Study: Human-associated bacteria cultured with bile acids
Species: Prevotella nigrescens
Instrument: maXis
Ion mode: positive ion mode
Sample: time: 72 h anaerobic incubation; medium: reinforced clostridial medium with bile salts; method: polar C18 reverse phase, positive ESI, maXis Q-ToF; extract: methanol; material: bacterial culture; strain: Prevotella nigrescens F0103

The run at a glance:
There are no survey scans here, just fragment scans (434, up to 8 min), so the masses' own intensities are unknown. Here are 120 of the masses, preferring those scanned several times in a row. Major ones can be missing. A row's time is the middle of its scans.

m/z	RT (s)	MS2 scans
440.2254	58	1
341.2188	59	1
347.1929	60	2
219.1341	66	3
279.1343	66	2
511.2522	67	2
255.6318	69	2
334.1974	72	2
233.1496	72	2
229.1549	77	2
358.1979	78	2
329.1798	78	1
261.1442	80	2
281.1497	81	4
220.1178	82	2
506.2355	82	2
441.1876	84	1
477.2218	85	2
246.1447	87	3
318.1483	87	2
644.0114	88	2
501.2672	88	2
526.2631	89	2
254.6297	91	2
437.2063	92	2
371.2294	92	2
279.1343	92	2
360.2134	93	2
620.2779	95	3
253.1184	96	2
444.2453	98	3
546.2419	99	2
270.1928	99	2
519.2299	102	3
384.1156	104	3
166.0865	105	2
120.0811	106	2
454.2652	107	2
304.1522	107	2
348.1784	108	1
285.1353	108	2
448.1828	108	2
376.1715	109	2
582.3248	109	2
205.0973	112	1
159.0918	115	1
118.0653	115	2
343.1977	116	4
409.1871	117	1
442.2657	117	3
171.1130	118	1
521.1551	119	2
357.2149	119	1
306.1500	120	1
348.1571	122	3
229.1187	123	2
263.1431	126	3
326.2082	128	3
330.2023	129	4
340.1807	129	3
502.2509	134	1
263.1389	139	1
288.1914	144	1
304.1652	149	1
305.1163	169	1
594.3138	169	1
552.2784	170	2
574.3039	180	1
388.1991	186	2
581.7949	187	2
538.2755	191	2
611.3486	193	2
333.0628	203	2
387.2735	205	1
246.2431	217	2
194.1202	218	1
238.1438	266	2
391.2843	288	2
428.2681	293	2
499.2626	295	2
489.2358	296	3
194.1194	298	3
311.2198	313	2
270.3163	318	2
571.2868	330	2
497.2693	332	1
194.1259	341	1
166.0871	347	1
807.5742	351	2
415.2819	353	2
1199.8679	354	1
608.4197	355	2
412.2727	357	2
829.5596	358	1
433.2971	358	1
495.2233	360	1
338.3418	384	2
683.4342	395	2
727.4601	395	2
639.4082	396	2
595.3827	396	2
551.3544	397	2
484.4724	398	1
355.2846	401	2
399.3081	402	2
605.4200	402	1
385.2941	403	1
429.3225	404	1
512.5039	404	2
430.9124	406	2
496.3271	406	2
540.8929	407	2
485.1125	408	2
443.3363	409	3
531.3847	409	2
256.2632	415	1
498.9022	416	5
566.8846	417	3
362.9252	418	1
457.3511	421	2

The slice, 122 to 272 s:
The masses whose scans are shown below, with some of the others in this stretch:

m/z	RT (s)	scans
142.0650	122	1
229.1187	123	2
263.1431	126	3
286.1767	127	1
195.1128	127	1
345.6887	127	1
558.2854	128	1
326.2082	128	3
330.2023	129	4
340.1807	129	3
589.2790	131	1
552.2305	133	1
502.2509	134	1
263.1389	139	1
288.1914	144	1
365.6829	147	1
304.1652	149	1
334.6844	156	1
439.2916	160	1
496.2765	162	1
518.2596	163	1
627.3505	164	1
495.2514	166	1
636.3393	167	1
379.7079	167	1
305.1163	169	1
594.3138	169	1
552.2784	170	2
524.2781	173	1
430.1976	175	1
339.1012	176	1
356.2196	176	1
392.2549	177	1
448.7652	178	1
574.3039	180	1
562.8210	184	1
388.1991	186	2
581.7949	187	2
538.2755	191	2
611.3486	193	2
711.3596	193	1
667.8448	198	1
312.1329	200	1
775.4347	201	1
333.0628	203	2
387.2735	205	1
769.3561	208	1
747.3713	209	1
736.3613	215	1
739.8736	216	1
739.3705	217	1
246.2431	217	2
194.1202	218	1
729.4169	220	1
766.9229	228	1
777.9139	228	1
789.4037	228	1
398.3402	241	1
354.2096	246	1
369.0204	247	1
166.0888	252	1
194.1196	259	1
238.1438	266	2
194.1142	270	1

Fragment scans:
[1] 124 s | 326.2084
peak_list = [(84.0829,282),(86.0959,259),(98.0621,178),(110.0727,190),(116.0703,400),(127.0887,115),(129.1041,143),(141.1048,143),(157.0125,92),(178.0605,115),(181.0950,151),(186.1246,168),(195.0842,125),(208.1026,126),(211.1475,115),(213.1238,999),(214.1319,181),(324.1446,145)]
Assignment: Ion C16H28N3O4+, likely [M+H]+ of C16H27N3O4; structure open.
Possible structures for C16H27N3O4 [M+H]+ (probability): 39% Ile-Pro-Pro, CCC(C)C(N)C(=O)N1CCCC1C(=O)N1CCCC1C(=O)O | 29% Leu-Pro-Pro, CC(C)CC(N)C(=O)N1CCCC1C(=O)N1CCCC1C(=O)O | 32% other
Annotated peaks: 86.0959: C5H12N+ | 116.0703: C5H10NO2+ | 178.0605: C8H8N3O2+ | 186.1246: C8H16N3O2+ | 213.1238: C10H17N2O3+

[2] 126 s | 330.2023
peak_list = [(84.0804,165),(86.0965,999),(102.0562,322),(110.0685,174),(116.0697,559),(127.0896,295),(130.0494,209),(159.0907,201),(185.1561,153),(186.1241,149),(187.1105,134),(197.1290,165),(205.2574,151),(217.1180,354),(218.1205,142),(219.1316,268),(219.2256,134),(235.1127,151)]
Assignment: Tentative composition C15H28N3O5+.

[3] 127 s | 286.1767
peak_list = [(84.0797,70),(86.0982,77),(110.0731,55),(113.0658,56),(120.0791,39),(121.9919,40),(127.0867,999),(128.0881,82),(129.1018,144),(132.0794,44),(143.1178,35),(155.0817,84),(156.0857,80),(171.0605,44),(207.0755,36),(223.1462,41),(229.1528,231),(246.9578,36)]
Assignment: Ion C13H24N3O4+, likely [M+H]+ of C13H23N3O4; structure open. This scan alone may not settle the call.
Possible structures for C13H23N3O4 [M+H]+ (probability): 11% Gly-Pro-Ile, CCC(C)C(NC(=O)C1CCCN1C(=O)CN)C(=O)O | 7% Gly-Pro-Leu, CC(C)CC(NC(=O)C1CCCN1C(=O)CN)C(=O)O | 82% other
Annotated peaks: 127.0867: C6H11N2O+ | 129.1018: C6H13N2O+ | 155.0817: C7H11N2O2+

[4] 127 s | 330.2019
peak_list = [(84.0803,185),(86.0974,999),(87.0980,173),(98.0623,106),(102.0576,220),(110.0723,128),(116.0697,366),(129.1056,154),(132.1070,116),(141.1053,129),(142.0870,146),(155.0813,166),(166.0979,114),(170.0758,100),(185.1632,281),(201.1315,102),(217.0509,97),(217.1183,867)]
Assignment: Tentative composition C15H28N3O5+.
Possible structures for C15H27N3O5 [M+H]+ (probability): 22% Ile-Thr-Pro, CCC(C)C(N)C(=O)NC(C(=O)N1CCCC1C(=O)O)C(C)O | 9% Leu-Thr-Pro, CC(C)CC(N)C(=O)NC(C(=O)N1CCCC1C(=O)O)C(C)O | 7% Leu-Pro-Thr, CC(C)CC(N)C(=O)N1CCCC1C(=O)NC(C(=O)O)C(C)O | 6% Ile-Pro-Thr, CCC(C)C(N)C(=O)N1CCCC1C(=O)NC(C(=O)O)C(C)O | 56% other
Annotated peaks: 84.0803: C5H10N+ | 86.0974: C5H12N+ | 116.0697: C5H10NO2+ | 142.0870: C7H12NO2+ | 155.0813: C7H11N2O2+ | 166.0979: C8H12N3O+ | 217.1183: C9H17N2O4+

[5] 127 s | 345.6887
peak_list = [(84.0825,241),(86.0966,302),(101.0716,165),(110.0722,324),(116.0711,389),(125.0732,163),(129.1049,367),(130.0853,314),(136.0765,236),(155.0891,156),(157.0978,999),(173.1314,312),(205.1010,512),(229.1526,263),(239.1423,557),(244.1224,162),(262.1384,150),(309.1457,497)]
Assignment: Fragments with one fitting formula: 136.0765 C8H10NO+, 116.0711 C5H10NO2+, 101.0716 C4H9N2O+, 86.0966 C5H12N+. Often a marker: 136.0765 (tyrosine immonium), 86.0966 (leucine or isoleucine immonium); isomers are possible. No confident formula. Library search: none.

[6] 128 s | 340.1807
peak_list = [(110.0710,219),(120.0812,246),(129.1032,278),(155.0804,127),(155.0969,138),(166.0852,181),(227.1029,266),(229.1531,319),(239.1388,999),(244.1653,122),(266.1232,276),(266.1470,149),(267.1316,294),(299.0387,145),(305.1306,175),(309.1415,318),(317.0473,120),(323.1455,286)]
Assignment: Fragments with one fitting formula: 120.0812 C8H10N+, 110.0710 C5H8N3+. Often a marker: 120.0812 (phenylalanine immonium), 110.0710 (histidine immonium); isomers are possible. No confident formula. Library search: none.

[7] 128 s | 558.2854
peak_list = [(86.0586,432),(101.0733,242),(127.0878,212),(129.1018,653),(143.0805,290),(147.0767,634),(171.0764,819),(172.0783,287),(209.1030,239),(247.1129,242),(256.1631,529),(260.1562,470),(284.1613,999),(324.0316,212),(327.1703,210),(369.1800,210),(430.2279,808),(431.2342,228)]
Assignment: Fragments with one fitting formula: 171.0764 C7H11N2O3+. No confident formula. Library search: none.

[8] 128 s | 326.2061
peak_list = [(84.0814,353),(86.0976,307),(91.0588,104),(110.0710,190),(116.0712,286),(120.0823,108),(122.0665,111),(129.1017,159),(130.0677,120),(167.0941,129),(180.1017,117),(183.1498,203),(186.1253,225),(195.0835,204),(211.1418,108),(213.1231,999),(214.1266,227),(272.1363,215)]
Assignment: Ion C16H28N3O4+, likely [M+H]+ of C16H27N3O4; structure open. This scan alone may not settle the call.
Possible structures for C16H27N3O4 [M+H]+ (probability): 31% Ile-Pro-Pro, CCC(C)C(N)C(=O)N1CCCC1C(=O)N1CCCC1C(=O)O | 26% Leu-Pro-Pro, CC(C)CC(N)C(=O)N1CCCC1C(=O)N1CCCC1C(=O)O | 43% other
Annotated peaks: 84.0814: C5H10N+ | 110.0710: C5H8N3+ | 116.0712: C5H10NO2+ | 129.1017: C6H13N2O+ | 167.0941: C9H13NO2+• | 180.1017: C10H14NO2+ | 183.1498: C10H19N2O+ | 213.1231: C10H17N2O3+

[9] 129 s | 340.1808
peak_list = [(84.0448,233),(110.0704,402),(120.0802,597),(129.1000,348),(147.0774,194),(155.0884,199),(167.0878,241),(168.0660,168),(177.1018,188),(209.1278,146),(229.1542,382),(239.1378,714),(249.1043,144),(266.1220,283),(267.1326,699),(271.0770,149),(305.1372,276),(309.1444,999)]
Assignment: Fragments with one fitting formula: 120.0802 C8H10N+, 110.0704 C5H8N3+, 84.0448 C4H6NO+. Often a marker: 120.0802 (phenylalanine immonium), 110.0704 (histidine immonium), 84.0448 (glutamate or glutamine fragment); isomers are possible. No confident formula. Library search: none.

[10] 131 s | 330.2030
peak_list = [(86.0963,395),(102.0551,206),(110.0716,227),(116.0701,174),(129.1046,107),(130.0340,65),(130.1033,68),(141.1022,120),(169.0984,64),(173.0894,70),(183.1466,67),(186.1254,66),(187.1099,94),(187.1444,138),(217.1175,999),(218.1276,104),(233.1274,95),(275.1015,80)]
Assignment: Tentative composition C15H28N3O5+.
Possible structures for C15H27N3O5 [M+H]+ (probability): 14% Ile-Thr-Pro, CCC(C)C(N)C(=O)NC(C(=O)N1CCCC1C(=O)O)C(C)O | 10% Ile-Pro-Thr, CCC(C)C(N)C(=O)N1CCCC1C(=O)NC(C(=O)O)C(C)O | 9% Leu-Pro-Thr, CC(C)CC(N)C(=O)N1CCCC1C(=O)NC(C(=O)O)C(C)O | 5% Leu-Thr-Pro, CC(C)CC(N)C(=O)NC(C(=O)N1CCCC1C(=O)O)C(C)O | 62% other
Annotated peaks: 86.0963: C5H12N+ | 102.0551: C4H8NO2+ | 110.0716: C5H8N3+ | 116.0701: C5H10NO2+ | 141.1022: C7H13N2O+ | 187.1444: C9H19N2O2+ | 217.1175: C9H17N2O4+ | 218.1276: C12H16N3O+ | 233.1274: C13H17N2O2+

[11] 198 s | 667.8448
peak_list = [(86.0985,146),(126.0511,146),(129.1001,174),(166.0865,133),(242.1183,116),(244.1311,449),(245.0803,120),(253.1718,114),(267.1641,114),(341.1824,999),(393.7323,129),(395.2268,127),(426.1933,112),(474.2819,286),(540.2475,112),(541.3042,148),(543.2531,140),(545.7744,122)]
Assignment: No confident formula. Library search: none.

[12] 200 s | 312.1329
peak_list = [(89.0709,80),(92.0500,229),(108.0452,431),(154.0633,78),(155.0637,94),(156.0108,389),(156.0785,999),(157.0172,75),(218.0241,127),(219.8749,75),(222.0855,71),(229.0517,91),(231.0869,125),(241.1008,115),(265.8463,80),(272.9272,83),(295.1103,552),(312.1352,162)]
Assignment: Ion C17H18N3O3+, likely [M+H]+ of C17H17N3O3; structure open. This scan alone may not settle the call.
Annotated peaks: 89.0709: C3H9N2O+ | 92.0500: C6H6N+ | 108.0452: C6H6NO+ | 312.1352: C17H18N3O3+ (precursor)

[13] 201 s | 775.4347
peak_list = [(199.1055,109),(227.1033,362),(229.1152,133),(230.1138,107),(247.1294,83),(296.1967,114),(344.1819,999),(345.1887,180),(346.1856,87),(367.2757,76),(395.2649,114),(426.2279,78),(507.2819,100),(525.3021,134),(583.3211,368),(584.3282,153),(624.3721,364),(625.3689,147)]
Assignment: Tentative composition C40H60N6NaO8+. This ion alone may not settle the call.
Annotated peaks: 199.1055: C7H16N2NaO3+ | 367.2757: C24H35N2O+

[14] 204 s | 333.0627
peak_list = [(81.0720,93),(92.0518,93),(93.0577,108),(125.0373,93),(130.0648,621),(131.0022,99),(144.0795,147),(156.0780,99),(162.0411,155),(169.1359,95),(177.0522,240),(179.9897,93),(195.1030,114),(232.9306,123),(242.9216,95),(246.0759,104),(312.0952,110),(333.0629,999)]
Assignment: [M+Na]+ of C12H14N4O4S; probably Sulfadimethoxine, COc1cc(NS(=O)(=O)c2ccc(N)cc2)nc(OC)n1 or a near isomer. This ion alone may not settle the call.
Annotated peaks: 93.0577: C6H7N+• | 125.0373: C2H9N2O2S+ | 130.0648: C9H8N+ | 156.0780: C9H11NNa+ | 177.0522: C8H10NaO3+ | 246.0759: C11H10N4O3+• | 333.0629: C12H14N4NaO4S+ (precursor)

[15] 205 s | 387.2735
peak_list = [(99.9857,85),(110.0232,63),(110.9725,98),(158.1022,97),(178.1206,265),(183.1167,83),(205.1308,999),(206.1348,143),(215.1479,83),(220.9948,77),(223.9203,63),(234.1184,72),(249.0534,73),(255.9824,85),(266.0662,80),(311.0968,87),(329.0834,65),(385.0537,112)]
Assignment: The ion is C20H36N4NaO2+. This scan alone may not settle the call.
Annotated peaks: 110.0232: C5H4NO2+ | 178.1206: C9H17NNaO+ | 183.1167: C14H15+ | 205.1308: C10H18N2NaO+ | 215.1479: C7H20N4NaO2+

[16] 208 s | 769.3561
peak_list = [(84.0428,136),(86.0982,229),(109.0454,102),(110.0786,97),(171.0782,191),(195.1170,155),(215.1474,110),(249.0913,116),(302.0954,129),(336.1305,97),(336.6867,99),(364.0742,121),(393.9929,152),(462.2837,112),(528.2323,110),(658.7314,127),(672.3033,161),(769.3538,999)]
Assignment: Ion C39H50N6NaO9+, likely [M+Na]+ of C39H50N6O9; structure open. This ion alone may not settle the call.
Annotated peaks: 171.0782: C10H12NaO+ | 195.1170: C15H15+ | 215.1474: C7H20N4NaO2+ | 769.3538: C39H50N6NaO9+ (precursor)

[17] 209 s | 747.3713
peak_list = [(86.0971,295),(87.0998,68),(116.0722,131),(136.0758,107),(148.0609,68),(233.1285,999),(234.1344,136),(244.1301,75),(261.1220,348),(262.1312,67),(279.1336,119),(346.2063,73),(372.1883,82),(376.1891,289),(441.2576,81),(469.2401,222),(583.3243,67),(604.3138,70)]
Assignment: Elutes with scan 16, and the two masses fit one molecule, C39H50N6O9, as [M+Na]+ there and [M+H]+ here. The ion is then C39H51N6O9+.
Annotated peaks: 86.0971: C5H12N+ | 136.0758: C8H10NO+ | 233.1285: C13H17N2O2+ | 244.1301: C10H18N3O4+ | 346.2063: C14H28N5O5+ | 372.1883: C15H26N5O6+

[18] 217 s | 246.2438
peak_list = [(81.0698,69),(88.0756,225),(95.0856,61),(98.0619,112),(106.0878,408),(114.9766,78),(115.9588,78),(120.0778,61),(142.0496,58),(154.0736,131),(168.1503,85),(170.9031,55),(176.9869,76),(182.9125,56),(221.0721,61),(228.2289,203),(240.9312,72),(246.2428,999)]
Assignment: The ion is C14H32NO2+. This scan alone may not settle the call.

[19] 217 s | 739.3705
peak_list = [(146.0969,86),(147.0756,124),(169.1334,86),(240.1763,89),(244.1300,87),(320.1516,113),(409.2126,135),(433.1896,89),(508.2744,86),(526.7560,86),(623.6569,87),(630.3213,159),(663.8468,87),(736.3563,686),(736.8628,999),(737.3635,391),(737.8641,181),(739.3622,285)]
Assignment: Fragments with one fitting formula: 147.0756 C5H11N2O3+, 146.0969 C10H12N+. No confident formula. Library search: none.

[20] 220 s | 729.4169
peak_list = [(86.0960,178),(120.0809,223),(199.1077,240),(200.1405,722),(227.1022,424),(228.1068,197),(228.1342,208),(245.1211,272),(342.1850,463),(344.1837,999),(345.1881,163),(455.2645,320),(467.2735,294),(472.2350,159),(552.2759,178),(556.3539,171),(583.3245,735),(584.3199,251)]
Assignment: Fragments with one fitting formula: 120.0809 C8H10N+, 86.0960 C5H12N+. Often a marker: 120.0809 (phenylalanine immonium), 86.0960 (leucine or isoleucine immonium); isomers are possible. No confident formula. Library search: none.

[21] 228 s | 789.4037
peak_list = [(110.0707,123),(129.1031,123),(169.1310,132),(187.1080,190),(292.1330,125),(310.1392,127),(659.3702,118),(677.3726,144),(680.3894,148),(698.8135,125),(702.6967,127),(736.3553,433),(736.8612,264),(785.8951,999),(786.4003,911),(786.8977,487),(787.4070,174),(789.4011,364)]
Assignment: Fragments with one fitting formula: 129.1031 C6H13N2O+, 110.0707 C5H8N3+. No confident formula. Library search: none.

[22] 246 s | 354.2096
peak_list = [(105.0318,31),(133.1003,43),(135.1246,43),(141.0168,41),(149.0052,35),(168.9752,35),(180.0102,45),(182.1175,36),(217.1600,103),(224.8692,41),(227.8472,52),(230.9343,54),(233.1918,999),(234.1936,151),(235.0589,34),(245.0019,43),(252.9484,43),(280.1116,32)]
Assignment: Tentative composition C19H32NO3S+. This scan alone may not settle the call.

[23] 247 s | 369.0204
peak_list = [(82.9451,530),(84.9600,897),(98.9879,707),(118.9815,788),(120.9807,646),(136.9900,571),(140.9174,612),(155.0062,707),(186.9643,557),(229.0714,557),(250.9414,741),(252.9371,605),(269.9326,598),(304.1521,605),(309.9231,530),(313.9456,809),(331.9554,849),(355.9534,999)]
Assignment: Likely inorganic or metal-containing ion.

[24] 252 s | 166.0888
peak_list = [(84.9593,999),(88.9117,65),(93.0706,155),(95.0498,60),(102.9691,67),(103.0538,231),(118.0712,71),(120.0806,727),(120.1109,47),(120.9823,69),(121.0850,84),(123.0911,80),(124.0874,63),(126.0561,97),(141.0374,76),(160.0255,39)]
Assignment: Fragments with one fitting formula: 95.0498 C6H7O+, 93.0706 C7H9+. No confident formula. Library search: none.

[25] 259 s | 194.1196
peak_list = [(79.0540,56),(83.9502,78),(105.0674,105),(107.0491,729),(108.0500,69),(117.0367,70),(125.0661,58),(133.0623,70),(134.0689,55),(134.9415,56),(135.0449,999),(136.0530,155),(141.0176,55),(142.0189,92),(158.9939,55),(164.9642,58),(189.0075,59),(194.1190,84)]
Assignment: Precursor loses C3H9N to 135.0449. No confident formula. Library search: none.

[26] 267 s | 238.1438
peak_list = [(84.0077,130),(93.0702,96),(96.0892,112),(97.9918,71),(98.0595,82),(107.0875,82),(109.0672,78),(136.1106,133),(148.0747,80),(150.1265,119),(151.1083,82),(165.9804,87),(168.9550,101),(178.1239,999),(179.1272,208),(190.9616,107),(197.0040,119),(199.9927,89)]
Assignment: The ion is C13H20NO3+. This scan alone may not settle the call.

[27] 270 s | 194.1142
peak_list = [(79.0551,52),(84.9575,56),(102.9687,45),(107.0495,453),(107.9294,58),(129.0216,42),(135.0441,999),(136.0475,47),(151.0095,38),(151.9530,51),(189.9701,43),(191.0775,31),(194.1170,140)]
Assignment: No confident formula. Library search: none.

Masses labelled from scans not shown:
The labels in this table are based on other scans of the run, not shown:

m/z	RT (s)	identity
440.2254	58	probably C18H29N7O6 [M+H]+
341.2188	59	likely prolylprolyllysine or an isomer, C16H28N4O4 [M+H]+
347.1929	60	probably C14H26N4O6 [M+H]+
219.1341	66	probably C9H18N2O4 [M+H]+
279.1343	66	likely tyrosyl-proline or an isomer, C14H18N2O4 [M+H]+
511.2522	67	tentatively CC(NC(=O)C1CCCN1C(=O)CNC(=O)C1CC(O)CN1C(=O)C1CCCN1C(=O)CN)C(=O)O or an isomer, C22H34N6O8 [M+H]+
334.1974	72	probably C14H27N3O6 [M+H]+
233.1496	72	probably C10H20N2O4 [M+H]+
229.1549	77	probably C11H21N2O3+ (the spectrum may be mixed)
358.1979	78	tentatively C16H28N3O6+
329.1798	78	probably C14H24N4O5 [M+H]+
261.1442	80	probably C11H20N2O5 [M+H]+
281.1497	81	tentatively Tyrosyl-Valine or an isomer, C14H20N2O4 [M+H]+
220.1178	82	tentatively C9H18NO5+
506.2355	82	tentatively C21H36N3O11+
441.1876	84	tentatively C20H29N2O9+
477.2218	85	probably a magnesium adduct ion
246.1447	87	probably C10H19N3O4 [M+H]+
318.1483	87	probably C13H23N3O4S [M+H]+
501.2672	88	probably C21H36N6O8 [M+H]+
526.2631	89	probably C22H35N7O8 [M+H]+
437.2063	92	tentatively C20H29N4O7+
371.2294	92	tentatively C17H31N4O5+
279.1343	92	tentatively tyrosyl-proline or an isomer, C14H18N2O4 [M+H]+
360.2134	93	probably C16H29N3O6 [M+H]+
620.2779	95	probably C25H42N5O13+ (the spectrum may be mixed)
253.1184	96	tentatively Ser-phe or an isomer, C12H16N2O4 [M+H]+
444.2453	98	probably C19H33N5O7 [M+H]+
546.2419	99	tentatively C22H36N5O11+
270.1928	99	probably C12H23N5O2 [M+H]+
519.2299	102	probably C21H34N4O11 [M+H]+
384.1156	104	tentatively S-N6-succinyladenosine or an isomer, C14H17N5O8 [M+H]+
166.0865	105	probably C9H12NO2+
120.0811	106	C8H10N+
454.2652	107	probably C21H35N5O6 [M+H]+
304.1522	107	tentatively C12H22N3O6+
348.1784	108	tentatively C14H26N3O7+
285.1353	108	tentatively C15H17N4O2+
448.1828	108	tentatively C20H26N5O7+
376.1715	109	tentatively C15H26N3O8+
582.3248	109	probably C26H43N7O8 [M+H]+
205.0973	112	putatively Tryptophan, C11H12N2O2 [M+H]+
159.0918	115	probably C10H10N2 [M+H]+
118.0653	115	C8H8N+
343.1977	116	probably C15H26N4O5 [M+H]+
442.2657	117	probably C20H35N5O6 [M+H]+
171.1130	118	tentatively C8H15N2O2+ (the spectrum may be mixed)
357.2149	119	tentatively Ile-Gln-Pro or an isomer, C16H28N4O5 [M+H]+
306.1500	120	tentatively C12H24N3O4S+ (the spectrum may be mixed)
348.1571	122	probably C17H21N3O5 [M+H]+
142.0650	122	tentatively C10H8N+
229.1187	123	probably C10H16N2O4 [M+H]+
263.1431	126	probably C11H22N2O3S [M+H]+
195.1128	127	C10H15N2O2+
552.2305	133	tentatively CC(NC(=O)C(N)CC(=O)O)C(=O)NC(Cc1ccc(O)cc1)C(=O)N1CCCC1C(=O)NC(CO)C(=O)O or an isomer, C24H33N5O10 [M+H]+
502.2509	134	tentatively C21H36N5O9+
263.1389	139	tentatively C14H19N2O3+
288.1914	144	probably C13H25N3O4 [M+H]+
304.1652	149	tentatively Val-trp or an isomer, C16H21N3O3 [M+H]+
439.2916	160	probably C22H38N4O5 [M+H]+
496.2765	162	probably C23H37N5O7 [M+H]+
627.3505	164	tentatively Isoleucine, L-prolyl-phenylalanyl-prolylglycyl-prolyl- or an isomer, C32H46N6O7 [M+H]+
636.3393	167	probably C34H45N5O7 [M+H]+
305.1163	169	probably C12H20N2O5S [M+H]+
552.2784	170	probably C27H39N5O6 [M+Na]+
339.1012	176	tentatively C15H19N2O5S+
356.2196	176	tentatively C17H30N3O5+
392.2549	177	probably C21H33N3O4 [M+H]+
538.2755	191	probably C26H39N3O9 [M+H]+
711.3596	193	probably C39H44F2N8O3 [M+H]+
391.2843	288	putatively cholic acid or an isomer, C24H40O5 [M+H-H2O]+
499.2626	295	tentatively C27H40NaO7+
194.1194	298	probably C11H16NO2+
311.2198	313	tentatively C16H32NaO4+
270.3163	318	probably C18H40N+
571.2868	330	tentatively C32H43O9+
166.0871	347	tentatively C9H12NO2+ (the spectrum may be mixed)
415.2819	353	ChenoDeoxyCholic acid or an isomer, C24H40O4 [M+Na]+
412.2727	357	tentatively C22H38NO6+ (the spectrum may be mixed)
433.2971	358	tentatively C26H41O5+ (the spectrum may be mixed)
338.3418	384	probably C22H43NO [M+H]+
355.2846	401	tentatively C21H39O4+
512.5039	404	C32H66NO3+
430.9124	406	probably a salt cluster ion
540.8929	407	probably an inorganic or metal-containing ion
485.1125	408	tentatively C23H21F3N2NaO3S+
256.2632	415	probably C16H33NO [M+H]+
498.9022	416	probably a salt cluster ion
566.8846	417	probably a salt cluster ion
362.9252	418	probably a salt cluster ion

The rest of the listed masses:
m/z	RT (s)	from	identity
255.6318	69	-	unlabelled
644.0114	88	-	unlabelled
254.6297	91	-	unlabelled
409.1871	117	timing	probably [2M+H]+ of the molecule that gives 205.0973 (putatively Tryptophan)
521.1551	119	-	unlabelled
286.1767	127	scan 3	probably C13H23N3O4 [M+H]+
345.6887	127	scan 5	unlabelled
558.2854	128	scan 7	unlabelled
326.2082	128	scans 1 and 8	probably C16H27N3O4 [M+H]+
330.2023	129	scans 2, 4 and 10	tentatively C15H28N3O5+
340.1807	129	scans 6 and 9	unlabelled
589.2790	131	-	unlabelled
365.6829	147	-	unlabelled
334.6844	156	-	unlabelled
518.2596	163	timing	probably [M+Na]+ of the molecule that gives 496.2765 (C23H37N5O7)
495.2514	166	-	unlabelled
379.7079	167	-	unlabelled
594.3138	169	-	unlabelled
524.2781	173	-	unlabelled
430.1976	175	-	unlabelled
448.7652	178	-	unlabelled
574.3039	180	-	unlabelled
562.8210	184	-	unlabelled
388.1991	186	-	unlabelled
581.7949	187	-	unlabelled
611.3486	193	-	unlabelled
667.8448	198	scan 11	unlabelled
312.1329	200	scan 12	probably C17H17N3O3 [M+H]+
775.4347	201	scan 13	tentatively C40H60N6NaO8+
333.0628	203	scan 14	likely Sulfadimethoxine or an isomer, C12H14N4O4S [M+Na]+, often an added standard
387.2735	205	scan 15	probably C20H36N4NaO2+
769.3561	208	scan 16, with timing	probably [M+Na]+ of the molecule that gives 747.3713 (C39H50N6O9)
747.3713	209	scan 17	probably C39H50N6O9 [M+H]+
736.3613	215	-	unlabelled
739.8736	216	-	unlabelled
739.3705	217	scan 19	unlabelled
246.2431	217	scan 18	probably C14H32NO2+
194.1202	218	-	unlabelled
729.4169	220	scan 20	unlabelled
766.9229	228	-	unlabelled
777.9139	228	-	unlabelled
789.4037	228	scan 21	unlabelled
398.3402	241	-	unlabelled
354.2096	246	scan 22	tentatively C19H32NO3S+
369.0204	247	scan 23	probably an inorganic or metal-containing ion
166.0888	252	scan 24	unlabelled
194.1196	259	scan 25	unlabelled
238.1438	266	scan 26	probably C13H20NO3+
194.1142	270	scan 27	unlabelled
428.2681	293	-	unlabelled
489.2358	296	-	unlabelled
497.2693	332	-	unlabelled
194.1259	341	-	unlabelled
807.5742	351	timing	probably [2M+Na]+ of the molecule that gives 415.2819 (ChenoDeoxyCholic acid or an isomer)
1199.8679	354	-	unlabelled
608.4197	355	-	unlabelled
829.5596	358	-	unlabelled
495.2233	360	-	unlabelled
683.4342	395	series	probably a PEG-type polymer or detergent, in a series with steps of C2H4O
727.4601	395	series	probably a PEG-type polymer or detergent, in a series with steps of C2H4O
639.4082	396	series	probably a PEG-type polymer or detergent, in a series with steps of C2H4O
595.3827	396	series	probably a PEG-type polymer or detergent, in a series with steps of C2H4O
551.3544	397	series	probably a PEG-type polymer or detergent, in a series with steps of C2H4O
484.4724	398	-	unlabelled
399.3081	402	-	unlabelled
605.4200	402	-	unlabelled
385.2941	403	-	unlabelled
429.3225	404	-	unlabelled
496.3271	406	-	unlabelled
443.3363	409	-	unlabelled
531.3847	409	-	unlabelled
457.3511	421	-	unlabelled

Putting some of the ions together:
- At 112 s, 2 masses probably come from one molecule, putatively Tryptophan (C11H12N2O2): 205.0973 [M+H]+ and 409.1871 [2M+H]+.
- At 162 s, 2 masses probably come from one molecule, C23H37N5O7: 496.2765 [M+H]+ and 518.2596 [M+Na]+.
- At 209 s, 2 masses probably come from one molecule, C39H50N6O9: 747.3713 [M+H]+ and 769.3561 [M+Na]+.
- At 353 s, 2 masses probably come from one molecule, ChenoDeoxyCholic acid or an isomer (C24H40O4): 415.2819 [M+Na]+ and 807.5742 [2M+Na]+.